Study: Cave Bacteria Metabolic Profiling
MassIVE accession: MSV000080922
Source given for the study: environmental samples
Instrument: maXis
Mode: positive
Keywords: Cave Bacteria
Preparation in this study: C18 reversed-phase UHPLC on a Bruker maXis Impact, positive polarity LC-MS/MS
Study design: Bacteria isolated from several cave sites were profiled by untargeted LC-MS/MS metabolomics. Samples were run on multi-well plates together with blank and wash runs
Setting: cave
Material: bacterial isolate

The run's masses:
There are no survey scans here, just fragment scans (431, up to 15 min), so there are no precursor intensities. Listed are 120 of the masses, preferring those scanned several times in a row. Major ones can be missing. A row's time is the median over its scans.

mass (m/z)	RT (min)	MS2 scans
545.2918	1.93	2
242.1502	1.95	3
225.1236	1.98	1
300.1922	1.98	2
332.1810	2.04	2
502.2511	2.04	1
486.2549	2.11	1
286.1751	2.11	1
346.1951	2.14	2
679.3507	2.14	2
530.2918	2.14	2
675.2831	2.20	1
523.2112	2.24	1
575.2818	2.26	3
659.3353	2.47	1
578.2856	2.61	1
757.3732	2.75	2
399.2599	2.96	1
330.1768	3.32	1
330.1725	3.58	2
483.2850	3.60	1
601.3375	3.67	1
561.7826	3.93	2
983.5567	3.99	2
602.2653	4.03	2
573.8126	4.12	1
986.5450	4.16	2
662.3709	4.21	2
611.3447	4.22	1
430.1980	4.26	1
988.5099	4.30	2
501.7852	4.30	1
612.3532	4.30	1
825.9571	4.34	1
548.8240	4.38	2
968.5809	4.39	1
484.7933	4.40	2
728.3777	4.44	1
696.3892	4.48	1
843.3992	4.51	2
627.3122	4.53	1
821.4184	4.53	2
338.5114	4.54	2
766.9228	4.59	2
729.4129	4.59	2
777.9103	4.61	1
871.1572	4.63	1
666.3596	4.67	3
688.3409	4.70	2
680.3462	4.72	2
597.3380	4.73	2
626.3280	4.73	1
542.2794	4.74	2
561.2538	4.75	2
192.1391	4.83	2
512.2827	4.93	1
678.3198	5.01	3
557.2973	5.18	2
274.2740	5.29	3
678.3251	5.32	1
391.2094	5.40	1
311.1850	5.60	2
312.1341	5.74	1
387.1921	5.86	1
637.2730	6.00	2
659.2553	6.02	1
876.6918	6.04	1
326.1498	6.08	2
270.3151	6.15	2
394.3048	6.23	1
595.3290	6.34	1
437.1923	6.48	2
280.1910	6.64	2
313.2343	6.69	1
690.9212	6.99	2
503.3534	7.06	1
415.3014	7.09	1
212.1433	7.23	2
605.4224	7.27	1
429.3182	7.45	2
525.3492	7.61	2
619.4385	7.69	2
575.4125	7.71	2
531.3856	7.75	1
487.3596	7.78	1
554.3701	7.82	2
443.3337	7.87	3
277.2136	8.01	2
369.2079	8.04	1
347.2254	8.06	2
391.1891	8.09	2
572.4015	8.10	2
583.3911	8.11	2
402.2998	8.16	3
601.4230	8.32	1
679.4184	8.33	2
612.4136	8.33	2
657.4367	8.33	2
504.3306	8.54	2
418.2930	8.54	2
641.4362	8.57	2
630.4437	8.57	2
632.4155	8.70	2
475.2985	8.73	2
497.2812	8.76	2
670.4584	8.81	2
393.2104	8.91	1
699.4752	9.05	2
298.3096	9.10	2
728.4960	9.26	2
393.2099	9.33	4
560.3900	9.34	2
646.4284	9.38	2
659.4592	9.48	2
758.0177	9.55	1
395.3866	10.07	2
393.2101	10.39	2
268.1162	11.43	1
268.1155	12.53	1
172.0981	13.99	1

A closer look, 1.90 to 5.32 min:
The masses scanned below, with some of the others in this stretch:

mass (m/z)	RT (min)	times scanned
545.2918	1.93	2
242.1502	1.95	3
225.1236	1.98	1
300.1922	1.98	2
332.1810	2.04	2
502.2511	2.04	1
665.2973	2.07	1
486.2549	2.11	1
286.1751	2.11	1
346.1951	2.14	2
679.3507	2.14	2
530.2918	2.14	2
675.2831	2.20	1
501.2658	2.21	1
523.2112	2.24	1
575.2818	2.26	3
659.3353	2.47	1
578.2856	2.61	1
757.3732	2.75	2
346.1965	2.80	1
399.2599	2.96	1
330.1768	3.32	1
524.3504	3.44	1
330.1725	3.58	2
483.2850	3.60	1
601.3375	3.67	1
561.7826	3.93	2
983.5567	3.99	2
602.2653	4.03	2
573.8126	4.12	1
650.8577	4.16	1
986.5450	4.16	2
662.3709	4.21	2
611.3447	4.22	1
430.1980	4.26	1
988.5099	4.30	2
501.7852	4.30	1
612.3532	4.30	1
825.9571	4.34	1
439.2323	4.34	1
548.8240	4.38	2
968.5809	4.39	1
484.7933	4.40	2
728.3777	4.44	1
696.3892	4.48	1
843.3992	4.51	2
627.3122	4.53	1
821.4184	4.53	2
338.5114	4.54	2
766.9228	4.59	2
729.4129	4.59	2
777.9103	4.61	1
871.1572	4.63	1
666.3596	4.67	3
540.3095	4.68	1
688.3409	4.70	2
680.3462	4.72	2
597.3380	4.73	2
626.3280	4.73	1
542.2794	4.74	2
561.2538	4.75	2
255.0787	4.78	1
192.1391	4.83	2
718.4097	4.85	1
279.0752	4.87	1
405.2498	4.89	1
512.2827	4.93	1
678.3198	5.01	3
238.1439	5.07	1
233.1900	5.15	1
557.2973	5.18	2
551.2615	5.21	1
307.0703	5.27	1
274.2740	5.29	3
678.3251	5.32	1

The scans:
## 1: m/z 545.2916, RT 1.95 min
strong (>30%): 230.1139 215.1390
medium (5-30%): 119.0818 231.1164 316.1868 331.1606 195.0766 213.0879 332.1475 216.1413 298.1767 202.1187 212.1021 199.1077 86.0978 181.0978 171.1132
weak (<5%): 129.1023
C23H41N6O9+; most likely C23H40N6O9 as [M+H]+. No structure assigned. Confidence 0.97. Class: Carboxylic acids and derivatives.
Possible structures for C23H40N6O9 [M+H]+ (probability):
- 0.22 CC(C)C(NC(=O)C1CCCN1C(=O)C(NC(=O)C(CCC(N)=O)NC(=O)C(N)C(C)O)C(C)O)C(=O)O (in silico)
- 0.78 not listed
Peak formulas, by exact mass:
- 332.1475 = C13H22N3O7+
- 316.1868 = C14H26N3O5+
- 298.1767 = C14H24N3O4+
- 230.1139 = C9H16N3O4+
- 215.1390 = C10H19N2O3+
- 212.1021 = C9H14N3O3+
- 202.1187 = C8H16N3O3+
- 199.1077 = C9H15N2O3+
- 195.0766 = C9H11N2O3+
- 181.0978 = C9H13N2O2+
- 171.1132 = C8H15N2O2+
- 129.1023 = C6H13N2O+
- 119.0818 = C4H11N2O2+
- 86.0978 = C5H12N+

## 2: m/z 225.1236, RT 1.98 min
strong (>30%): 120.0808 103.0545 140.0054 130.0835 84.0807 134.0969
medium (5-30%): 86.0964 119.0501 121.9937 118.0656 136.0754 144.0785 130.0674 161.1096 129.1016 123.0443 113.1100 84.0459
Best ion formula, uncertain: C11H17N2O3+. Confidence 0.69.
Peak formulas, by exact mass:
- 136.0754 = C8H10NO+ (loss of C3H7NO2)
- 134.0969 = C9H12N+ (loss of C2H5NO3)
- 129.1016 = C6H13N2O+ (loss of C5H4O2)
- 123.0443 = C7H7O2+
- 120.0808 = C8H10N+
- 119.0501 = C8H7O+
- 118.0656 = C8H8N+
- 103.0545 = C8H7+
- 86.0964 = C5H12N+
- 84.0807 = C5H10N+
- 84.0459 = C4H6NO+

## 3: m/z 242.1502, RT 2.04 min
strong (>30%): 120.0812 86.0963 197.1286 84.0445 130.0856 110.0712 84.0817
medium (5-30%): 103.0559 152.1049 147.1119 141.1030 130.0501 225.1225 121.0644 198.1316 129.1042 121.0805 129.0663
C11H20N3O3+; most likely C11H19N3O3 as [M+H]+. No structure assigned. Confidence 0.75. Class: Carboxylic acids and derivatives.
Possible structures for C11H19N3O3 [M+H]+ (probability):
- 0.37 CC(C)CC1NC(=O)C(CCC(N)=O)NC1=O
- 0.03 3-(5-butan-2-yl-3,6-dioxopiperazin-2-yl)propanamide, CCC(C)C1NC(=O)C(CCC(N)=O)NC1=O (in silico)
- 0.60 not listed
Peak formulas, by exact mass:
- 225.1225 = C11H17N2O3+ (loss of NH3)
- 197.1286 = C10H17N2O2+ (loss of CH3NO)
- 152.1049 = C4H14N3O3+ (loss of C7H6)
- 147.1119 = C6H15N2O2+ (loss of C5H5NO)
- 141.1030 = C7H13N2O+
- 130.0856 = C6H12NO2+
- 130.0501 = C5H8NO3+
- 129.1042 = C6H13N2O+
- 129.0663 = C5H9N2O2+
- 121.0644 = C8H9O+
- 120.0812 = C8H10N+
- 110.0712 = C5H8N3+
- 103.0559 = C8H7+
- 86.0963 = C5H12N+
- 84.0817 = C5H10N+
- 84.0445 = C4H6NO+

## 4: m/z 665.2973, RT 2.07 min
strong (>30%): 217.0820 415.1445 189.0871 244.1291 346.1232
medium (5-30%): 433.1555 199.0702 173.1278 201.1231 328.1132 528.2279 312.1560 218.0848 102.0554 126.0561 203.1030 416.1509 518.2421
C26H45N6O14+; most likely C26H44N6O14 as [M+H]+. No structure assigned. Confidence 0.92. Class: Polypeptides.
Peak formulas, by exact mass:
- 244.1291 = C10H18N3O4+
- 201.1231 = C9H17N2O3+
- 173.1278 = C8H17N2O2+
- 126.0561 = C6H8NO2+
- 102.0554 = C4H8NO2+

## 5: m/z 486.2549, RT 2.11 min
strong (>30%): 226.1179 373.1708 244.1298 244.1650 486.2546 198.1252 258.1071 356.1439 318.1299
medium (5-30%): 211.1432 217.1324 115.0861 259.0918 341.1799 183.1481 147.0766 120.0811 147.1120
C21H36N5O8+; most likely C21H35N5O8 as [M+H]+. No structure assigned. Confidence 0.98. Class: Polypeptides.
Peak formulas, by exact mass:
- 486.2546 = C21H36N5O8+ (precursor)
- 373.1708 = C15H25N4O7+
- 356.1439 = C15H22N3O7+
- 341.1799 = C15H25N4O5+
- 318.1299 = C12H20N3O7+
- 259.0918 = C10H15N2O6+
- 244.1650 = C11H22N3O3+
- 244.1298 = C10H18N3O4+
- 226.1179 = C10H16N3O3+
- 217.1324 = C13H17N2O+
- 211.1432 = C11H19N2O2+
- 147.1120 = C6H15N2O2+
- 147.0766 = C5H11N2O3+
- 120.0811 = C8H10N+
- 115.0861 = C5H11N2O+

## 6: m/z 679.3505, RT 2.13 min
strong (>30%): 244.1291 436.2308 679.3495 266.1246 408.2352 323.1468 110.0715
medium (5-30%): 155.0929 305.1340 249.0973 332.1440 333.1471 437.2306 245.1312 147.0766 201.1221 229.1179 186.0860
C29H47N10O9+; most likely C29H46N10O9 as [M+H]+. No structure assigned. Confidence 0.95. Class: Polypeptides.
Possible structures for C29H46N10O9 [M+H]+ (probability):
- 0.46 CC(C)CC(NC(=O)CNC(=O)C(CCC(N)=O)NC(=O)C(N)Cc1cnc[nH]1)C(=O)N1CCCC1C(=O)NC(CCC(N)=O)C(=O)O
- 0.05 CCC(C)C(NC(=O)CNC(=O)C(CCC(N)=O)NC(=O)C(N)Cc1cnc[nH]1)C(=O)N1CCCC1C(=O)NC(CCC(N)=O)C(=O)O (in silico)
- 0.49 not listed
Peak formulas, by exact mass:
- 679.3495 = C29H47N10O9+ (precursor)
- 155.0929 = C6H11N4O+
- 147.0766 = C5H11N2O3+
- 110.0715 = C5H8N3+

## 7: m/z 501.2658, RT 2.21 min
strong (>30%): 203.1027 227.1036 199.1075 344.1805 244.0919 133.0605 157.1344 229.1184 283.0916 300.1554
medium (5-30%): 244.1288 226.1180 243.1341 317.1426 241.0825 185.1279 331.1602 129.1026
No confident match or formula.

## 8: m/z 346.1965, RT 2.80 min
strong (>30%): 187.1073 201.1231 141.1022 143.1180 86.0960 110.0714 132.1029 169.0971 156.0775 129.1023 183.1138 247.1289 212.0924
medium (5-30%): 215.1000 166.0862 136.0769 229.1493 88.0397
C15H28N3O6+; most likely C15H27N3O6 as [M+H]+. No structure assigned. A better scan would help confirm this. Confidence 0.91.
Peak formulas, by exact mass:
- 247.1289 = C10H19N2O5+ (loss of C5H9NO)
- 212.0924 = C10H14NO4+
- 201.1231 = C9H17N2O3+
- 187.1073 = C8H15N2O3+
- 183.1138 = C9H15N2O2+
- 169.0971 = C8H13N2O2+
- 166.0862 = C9H12NO2+
- 156.0775 = C6H10N3O2+
- 143.1180 = C7H15N2O+
- 141.1022 = C7H13N2O+
- 136.0769 = C8H10NO+
- 132.1029 = C6H14NO2+
- 129.1023 = C6H13N2O+
- 110.0714 = C5H8N3+
- 88.0397 = C3H6NO2+
- 86.0960 = C5H12N+

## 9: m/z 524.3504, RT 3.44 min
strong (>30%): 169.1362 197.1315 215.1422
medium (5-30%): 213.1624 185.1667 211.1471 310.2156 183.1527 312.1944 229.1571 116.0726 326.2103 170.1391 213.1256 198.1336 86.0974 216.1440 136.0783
C26H46N5O6+; most likely C26H45N5O6 as [M+H]+. No structure assigned. Confidence 0.97. Class: Polypeptides.
Possible structures for C26H45N5O6 [M+H]+ (probability):
- 0.45 CC(C)CC(NC(=O)C(N)C(C)C)C(=O)N1CCCC1C(=O)NC(C(=O)N1CCCC1C(=O)O)C(C)C
- 0.05 CCC(C)C(NC(=O)C(N)C(C)C)C(=O)N1CCCC1C(=O)NC(C(=O)N1CCCC1C(=O)O)C(C)C (in silico)
- 0.50 not listed
Peak formulas, by exact mass:
- 326.2103 = C16H28N3O4+
- 312.1944 = C15H26N3O4+
- 310.2156 = C16H28N3O3+
- 215.1422 = C15H19O+
- 211.1471 = C16H19+
- 197.1315 = C15H17+
- 185.1667 = C10H21N2O+
- 116.0726 = C5H10NO2+
- 86.0974 = C5H12N+

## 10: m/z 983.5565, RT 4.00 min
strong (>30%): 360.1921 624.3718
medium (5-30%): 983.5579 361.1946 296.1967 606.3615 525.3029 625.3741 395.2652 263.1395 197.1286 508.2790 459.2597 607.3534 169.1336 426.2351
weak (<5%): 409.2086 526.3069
C48H75N10O12+; most likely C48H74N10O12 as [M+H]+. No structure assigned. A better scan would help confirm this. Confidence 0.76.
Peak formulas, by exact mass:
- 983.5579 = C48H75N10O12+ (precursor)
- 197.1286 = C10H17N2O2+
- 169.1336 = C9H17N2O+

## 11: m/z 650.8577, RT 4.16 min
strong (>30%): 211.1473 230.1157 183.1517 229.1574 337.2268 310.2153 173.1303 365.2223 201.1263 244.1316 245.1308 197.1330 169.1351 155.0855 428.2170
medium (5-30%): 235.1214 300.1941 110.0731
Unknown.

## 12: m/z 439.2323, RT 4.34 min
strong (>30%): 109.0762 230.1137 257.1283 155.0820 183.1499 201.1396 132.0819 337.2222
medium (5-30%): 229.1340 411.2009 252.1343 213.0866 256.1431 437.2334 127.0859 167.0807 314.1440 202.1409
Losses from the precursor: C2H4 to 411.2009.

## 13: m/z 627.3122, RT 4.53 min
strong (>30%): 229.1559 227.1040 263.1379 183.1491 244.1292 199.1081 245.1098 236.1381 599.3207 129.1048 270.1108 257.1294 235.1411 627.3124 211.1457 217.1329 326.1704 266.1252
Losses from the precursor: CO to 599.3207.

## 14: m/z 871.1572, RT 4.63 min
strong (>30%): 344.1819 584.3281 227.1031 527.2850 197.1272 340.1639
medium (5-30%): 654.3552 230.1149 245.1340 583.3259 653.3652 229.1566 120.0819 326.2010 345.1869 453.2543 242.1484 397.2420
Not annotated.

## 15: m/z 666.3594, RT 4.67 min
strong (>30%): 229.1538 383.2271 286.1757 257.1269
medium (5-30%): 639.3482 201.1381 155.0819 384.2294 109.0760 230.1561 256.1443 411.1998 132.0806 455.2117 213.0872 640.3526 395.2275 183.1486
C34H48N7O7+; most likely C34H47N7O7 as [M+H]+. No structure assigned. Confidence 0.77.
Peak formulas, by exact mass:
- 639.3482 = C33H47N6O7+ (loss of HCN)
- 256.1443 = C15H18N3O+
- 229.1538 = C11H21N2O3+
- 201.1381 = C13H17N2+
- 183.1486 = C10H19N2O+
- 155.0819 = C7H11N2O2+
- 132.0806 = C9H10N+
- 109.0760 = C6H9N2+

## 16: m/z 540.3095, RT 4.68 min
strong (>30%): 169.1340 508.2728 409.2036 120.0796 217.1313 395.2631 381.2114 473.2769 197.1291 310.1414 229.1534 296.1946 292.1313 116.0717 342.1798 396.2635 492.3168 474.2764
Low-mass fragments fit 116.0717 C5H10NO2+.

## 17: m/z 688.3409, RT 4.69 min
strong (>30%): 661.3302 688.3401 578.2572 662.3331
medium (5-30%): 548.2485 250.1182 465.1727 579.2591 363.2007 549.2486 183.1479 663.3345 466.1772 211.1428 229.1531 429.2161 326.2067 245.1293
Appears at about the same time as scan 15, and the two masses fit one molecule, C34H47N7O7, as [M+H]+ there and [M+Na]+ here. So this ion is probably C34H47N7NaO7+.
Peak formulas, by exact mass:
- 688.3401 = C34H47N7NaO7+ (precursor)
- 661.3302 = C33H46N6NaO7+ (loss of HCN)

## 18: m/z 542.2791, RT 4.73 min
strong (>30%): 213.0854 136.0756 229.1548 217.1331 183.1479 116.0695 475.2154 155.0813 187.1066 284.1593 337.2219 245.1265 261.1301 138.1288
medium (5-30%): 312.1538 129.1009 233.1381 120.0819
Low-mass fragments fit 138.1288 C9H16N+, 116.0695 C5H10NO2+.

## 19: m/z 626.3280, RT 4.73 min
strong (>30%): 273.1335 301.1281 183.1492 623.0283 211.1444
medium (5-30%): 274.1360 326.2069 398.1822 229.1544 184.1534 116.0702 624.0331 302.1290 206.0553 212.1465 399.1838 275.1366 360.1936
C31H44N7O7+; most likely C31H43N7O7 as [M+H]+. No structure assigned. Confidence 0.83.
Peak formulas, by exact mass:
- 229.1544 = C11H21N2O3+
- 211.1444 = C11H19N2O2+
- 206.0553 = C9H8N3O3+
- 183.1492 = C10H19N2O+
- 116.0702 = C5H10NO2+

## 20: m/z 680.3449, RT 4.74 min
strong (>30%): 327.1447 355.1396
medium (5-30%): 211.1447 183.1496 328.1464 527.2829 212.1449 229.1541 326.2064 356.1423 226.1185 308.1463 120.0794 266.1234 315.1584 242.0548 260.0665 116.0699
Low-mass fragments fit 116.0699 C5H10NO2+.

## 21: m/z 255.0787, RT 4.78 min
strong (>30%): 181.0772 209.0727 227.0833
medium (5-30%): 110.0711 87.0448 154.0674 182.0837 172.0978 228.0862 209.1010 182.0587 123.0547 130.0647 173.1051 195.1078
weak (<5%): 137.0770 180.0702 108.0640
C14H11N2O3+; most likely C14H10N2O3 as [M+H]+. No structure assigned. A better scan would help confirm this. Confidence 0.80.
Peak formulas, by exact mass:
- 227.0833 = C13H11N2O2+ (loss of CO)
- 209.0727 = C13H9N2O+ (loss of CH2O2)
- 182.0587 = C12H8NO+ (loss of C2H3NO2)
- 181.0772 = C12H9N2+ (loss of C2H2O3)
- 130.0647 = C9H8N+
- 123.0547 = C6H7N2O+

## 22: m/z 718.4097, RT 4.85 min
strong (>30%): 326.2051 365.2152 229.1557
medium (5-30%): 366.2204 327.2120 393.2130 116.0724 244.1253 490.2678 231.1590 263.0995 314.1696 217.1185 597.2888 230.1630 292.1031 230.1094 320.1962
Low-mass fragments fit 116.0724 C5H10NO2+.

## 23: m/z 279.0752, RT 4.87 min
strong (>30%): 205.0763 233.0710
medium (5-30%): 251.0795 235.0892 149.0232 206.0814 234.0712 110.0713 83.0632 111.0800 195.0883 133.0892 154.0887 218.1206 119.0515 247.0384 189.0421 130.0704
Losses from the precursor: CO to 251.0795, CH2O2 to 233.0710, C2H2O3 to 205.0763.

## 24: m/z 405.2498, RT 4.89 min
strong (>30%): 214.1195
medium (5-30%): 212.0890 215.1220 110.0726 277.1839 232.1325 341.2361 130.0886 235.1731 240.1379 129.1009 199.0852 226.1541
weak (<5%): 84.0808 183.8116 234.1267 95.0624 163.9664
Likely DEET, CCN(CC)C(=O)c1cccc(C)c1 (C12H17NO, [2M+Na]+). Confidence 0.83. Class: Benzene and substituted derivatives. Another ion of the same compound would help confirm this.
Peak formulas, by exact mass:
- 226.1541 = C14H21NNa+
- 214.1195 = C12H17NNaO+
- 129.1009 = C6H13N2O+
- 84.0808 = C5H10N+

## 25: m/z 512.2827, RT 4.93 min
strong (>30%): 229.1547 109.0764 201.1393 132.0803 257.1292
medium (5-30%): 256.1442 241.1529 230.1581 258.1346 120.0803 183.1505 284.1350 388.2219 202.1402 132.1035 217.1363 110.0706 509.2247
C27H38N5O5+; most likely C27H37N5O5 as [M+H]+. No structure assigned. Confidence 0.73.
Peak formulas, by exact mass:
- 388.2219 = C21H30N3O4+
- 284.1350 = C11H18N5O4+
- 257.1292 = C15H17N2O2+
- 256.1442 = C15H18N3O+
- 229.1547 = C11H21N2O3+
- 201.1393 = C13H17N2+
- 183.1505 = C10H19N2O+
- 132.1035 = C6H14NO2+
- 132.0803 = C9H10N+
- 120.0803 = C8H10N+
- 110.0706 = C5H8N3+
- 109.0764 = C6H9N2+

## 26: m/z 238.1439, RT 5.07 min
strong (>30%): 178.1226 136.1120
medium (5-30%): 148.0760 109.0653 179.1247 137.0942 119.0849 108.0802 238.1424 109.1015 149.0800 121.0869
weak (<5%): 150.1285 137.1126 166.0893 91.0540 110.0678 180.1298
C13H20NO3+; most likely C13H19NO3 as [M+H]+. No structure assigned. Confidence 0.82.
Peak formulas, by exact mass:
- 238.1424 = C13H20NO3+ (precursor)
- 178.1226 = C11H16NO+ (loss of C2H4O2)
- 150.1285 = C10H16N+ (loss of C3H4O3)
- 148.0760 = C9H10NO+ (loss of C4H10O2)
- 136.1120 = C9H14N+
- 121.0869 = C5H13O3+
- 119.0849 = C9H11+
- 109.1015 = C8H13+
- 109.0653 = C7H9O+
- 108.0802 = C7H10N+
- 91.0540 = C7H7+

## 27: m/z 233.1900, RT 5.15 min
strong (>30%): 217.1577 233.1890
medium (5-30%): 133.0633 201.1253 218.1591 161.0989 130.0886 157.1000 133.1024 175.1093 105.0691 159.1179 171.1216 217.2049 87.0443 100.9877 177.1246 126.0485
Best ion formula, uncertain: C16H25O+. Confidence 0.69.
Possible structures for C16H24O [M+H]+ (probability):
- 0.24 1-(2,6,6-Trimethyl-2-cyclohexen-1-yl)-1,6-heptadien-3-one, C=CCCC(=O)C=CC1C(C)=CCCC1(C)C
- 0.76 not listed
Peak formulas, by exact mass:
- 233.1890 = C16H25O+ (precursor)
- 217.1577 = C15H21O+ (loss of CH4)
- 159.1179 = C12H15+ (loss of C4H10O)
- 133.1024 = C10H13+
- 133.0633 = C9H9O+
- 105.0691 = C8H9+

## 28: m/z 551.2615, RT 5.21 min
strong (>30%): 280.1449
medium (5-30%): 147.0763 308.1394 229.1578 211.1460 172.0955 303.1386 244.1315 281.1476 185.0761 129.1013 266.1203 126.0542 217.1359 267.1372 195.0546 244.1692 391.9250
C28H35N6O6+; most likely C28H34N6O6 as [M+H]+. No structure assigned. Confidence 0.87. Class: Carboxylic acids and derivatives. A better scan would help confirm this.
Peak formulas, by exact mass:
- 308.1394 = C18H18N3O2+
- 280.1449 = C17H18N3O+
- 266.1203 = C17H16NO2+
- 244.1692 = C16H22NO+
- 229.1578 = C16H21O+
- 217.1359 = C13H17N2O+
- 195.0546 = C12H7N2O+
- 185.0761 = C4H13N2O6+
- 147.0763 = C5H11N2O3+
- 129.1013 = C6H13N2O+
- 126.0542 = C6H8NO2+

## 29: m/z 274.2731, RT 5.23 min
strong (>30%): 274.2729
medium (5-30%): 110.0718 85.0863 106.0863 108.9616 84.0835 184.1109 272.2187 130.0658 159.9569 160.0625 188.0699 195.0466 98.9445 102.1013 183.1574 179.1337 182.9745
Best ion formula, uncertain: C16H36NO2+. Much of the strong signal is not assigned to this ion.

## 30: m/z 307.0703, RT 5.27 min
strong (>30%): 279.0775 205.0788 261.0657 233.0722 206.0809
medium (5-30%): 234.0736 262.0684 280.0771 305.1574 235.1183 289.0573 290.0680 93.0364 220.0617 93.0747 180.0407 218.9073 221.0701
Best ion formula, uncertain: C17H11N2O4+. Much of the strong signal is not assigned to this ion.

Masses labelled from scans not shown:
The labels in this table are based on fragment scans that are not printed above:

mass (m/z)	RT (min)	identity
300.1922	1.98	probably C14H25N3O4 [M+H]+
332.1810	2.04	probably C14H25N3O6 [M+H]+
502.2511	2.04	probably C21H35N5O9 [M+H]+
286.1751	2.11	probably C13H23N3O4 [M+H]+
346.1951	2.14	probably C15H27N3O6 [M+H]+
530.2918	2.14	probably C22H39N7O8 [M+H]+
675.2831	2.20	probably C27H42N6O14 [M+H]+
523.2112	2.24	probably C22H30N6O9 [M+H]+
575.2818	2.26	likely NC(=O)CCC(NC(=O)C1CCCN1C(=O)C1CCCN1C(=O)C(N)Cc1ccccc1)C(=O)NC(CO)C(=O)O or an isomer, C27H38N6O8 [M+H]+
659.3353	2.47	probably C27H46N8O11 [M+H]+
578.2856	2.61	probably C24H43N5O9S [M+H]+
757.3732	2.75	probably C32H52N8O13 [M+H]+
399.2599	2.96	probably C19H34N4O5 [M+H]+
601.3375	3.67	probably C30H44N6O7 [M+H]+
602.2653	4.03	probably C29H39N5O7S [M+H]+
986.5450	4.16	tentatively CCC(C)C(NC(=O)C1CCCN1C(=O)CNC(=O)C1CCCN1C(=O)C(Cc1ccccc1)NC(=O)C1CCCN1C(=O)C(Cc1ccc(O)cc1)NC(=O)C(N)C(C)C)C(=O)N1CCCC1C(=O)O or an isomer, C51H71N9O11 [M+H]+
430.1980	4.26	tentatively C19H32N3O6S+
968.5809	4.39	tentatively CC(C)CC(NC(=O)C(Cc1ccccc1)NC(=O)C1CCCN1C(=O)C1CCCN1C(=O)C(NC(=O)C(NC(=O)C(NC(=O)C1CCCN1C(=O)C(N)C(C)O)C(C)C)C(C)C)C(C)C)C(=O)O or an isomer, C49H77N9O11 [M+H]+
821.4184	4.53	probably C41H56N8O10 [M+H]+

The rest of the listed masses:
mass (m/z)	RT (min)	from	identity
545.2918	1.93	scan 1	probably C23H40N6O9 [M+H]+
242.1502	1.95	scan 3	probably C11H19N3O3 [M+H]+
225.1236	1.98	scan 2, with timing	probably [M+H-NH3]+ of the molecule that gives 242.1502 (C11H19N3O3)
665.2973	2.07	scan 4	probably C26H44N6O14 [M+H]+
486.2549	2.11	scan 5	probably C21H35N5O8 [M+H]+
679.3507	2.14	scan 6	probably C29H46N10O9 [M+H]+
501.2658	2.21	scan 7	unassigned
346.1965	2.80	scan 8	probably C15H27N3O6 [M+H]+
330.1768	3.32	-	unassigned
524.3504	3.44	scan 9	probably C26H45N5O6 [M+H]+
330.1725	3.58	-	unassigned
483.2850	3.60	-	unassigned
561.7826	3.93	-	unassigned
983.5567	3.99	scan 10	probably C48H74N10O12 [M+H]+
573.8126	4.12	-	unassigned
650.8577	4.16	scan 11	unassigned
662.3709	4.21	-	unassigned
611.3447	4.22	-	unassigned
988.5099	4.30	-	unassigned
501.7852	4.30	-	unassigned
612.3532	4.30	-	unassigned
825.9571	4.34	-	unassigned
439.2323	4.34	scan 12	unassigned
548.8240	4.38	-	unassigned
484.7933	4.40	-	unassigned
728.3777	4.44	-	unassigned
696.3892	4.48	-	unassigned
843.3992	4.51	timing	probably [M+Na]+ of the molecule that gives 821.4184 (C41H56N8O10)
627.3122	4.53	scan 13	unassigned
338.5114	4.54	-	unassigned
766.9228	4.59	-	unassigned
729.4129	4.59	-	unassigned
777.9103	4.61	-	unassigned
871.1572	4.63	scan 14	unassigned
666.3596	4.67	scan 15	probably C34H47N7O7 [M+H]+
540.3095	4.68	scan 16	unassigned
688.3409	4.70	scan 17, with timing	probably [M+Na]+ of the molecule that gives 666.3596 (C34H47N7O7)
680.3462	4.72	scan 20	unassigned
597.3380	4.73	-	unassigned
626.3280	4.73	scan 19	probably C31H43N7O7 [M+H]+
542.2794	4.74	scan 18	unassigned
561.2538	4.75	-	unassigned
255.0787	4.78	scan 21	probably C14H10N2O3 [M+H]+
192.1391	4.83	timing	probably [M+H]+ of the molecule that gives 405.2498 (likely DEET)
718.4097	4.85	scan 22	unassigned
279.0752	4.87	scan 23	unassigned
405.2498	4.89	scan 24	likely DEET, C12H17NO [2M+Na]+
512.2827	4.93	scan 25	probably C27H37N5O5 [M+H]+
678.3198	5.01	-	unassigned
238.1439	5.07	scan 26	probably C13H19NO3 [M+H]+
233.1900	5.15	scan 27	tentatively C16H25O+
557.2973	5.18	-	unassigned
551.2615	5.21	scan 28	probably C28H34N6O6 [M+H]+
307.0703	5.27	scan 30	tentatively C17H11N2O4+ (the spectrum may be mixed)
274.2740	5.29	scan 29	tentatively C16H36NO2+ (the spectrum may be mixed)
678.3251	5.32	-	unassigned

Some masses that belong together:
- At 1.95 min, 2 masses probably come from one molecule, C11H19N3O3: 242.1502 [M+H]+ and 225.1236 [M+H-NH3]+.
- At 4.53 min, 2 masses probably come from one molecule, C41H56N8O10: 821.4184 [M+H]+ and 843.3992 [M+Na]+.
- At 4.67 min, 2 masses probably come from one molecule, C34H47N7O7: 666.3596 [M+H]+ and 688.3409 [M+Na]+.
- At 4.89 min, 2 masses probably come from one molecule, likely DEET (C12H17NO): 405.2498 [2M+Na]+ and 192.1391 [M+H]+.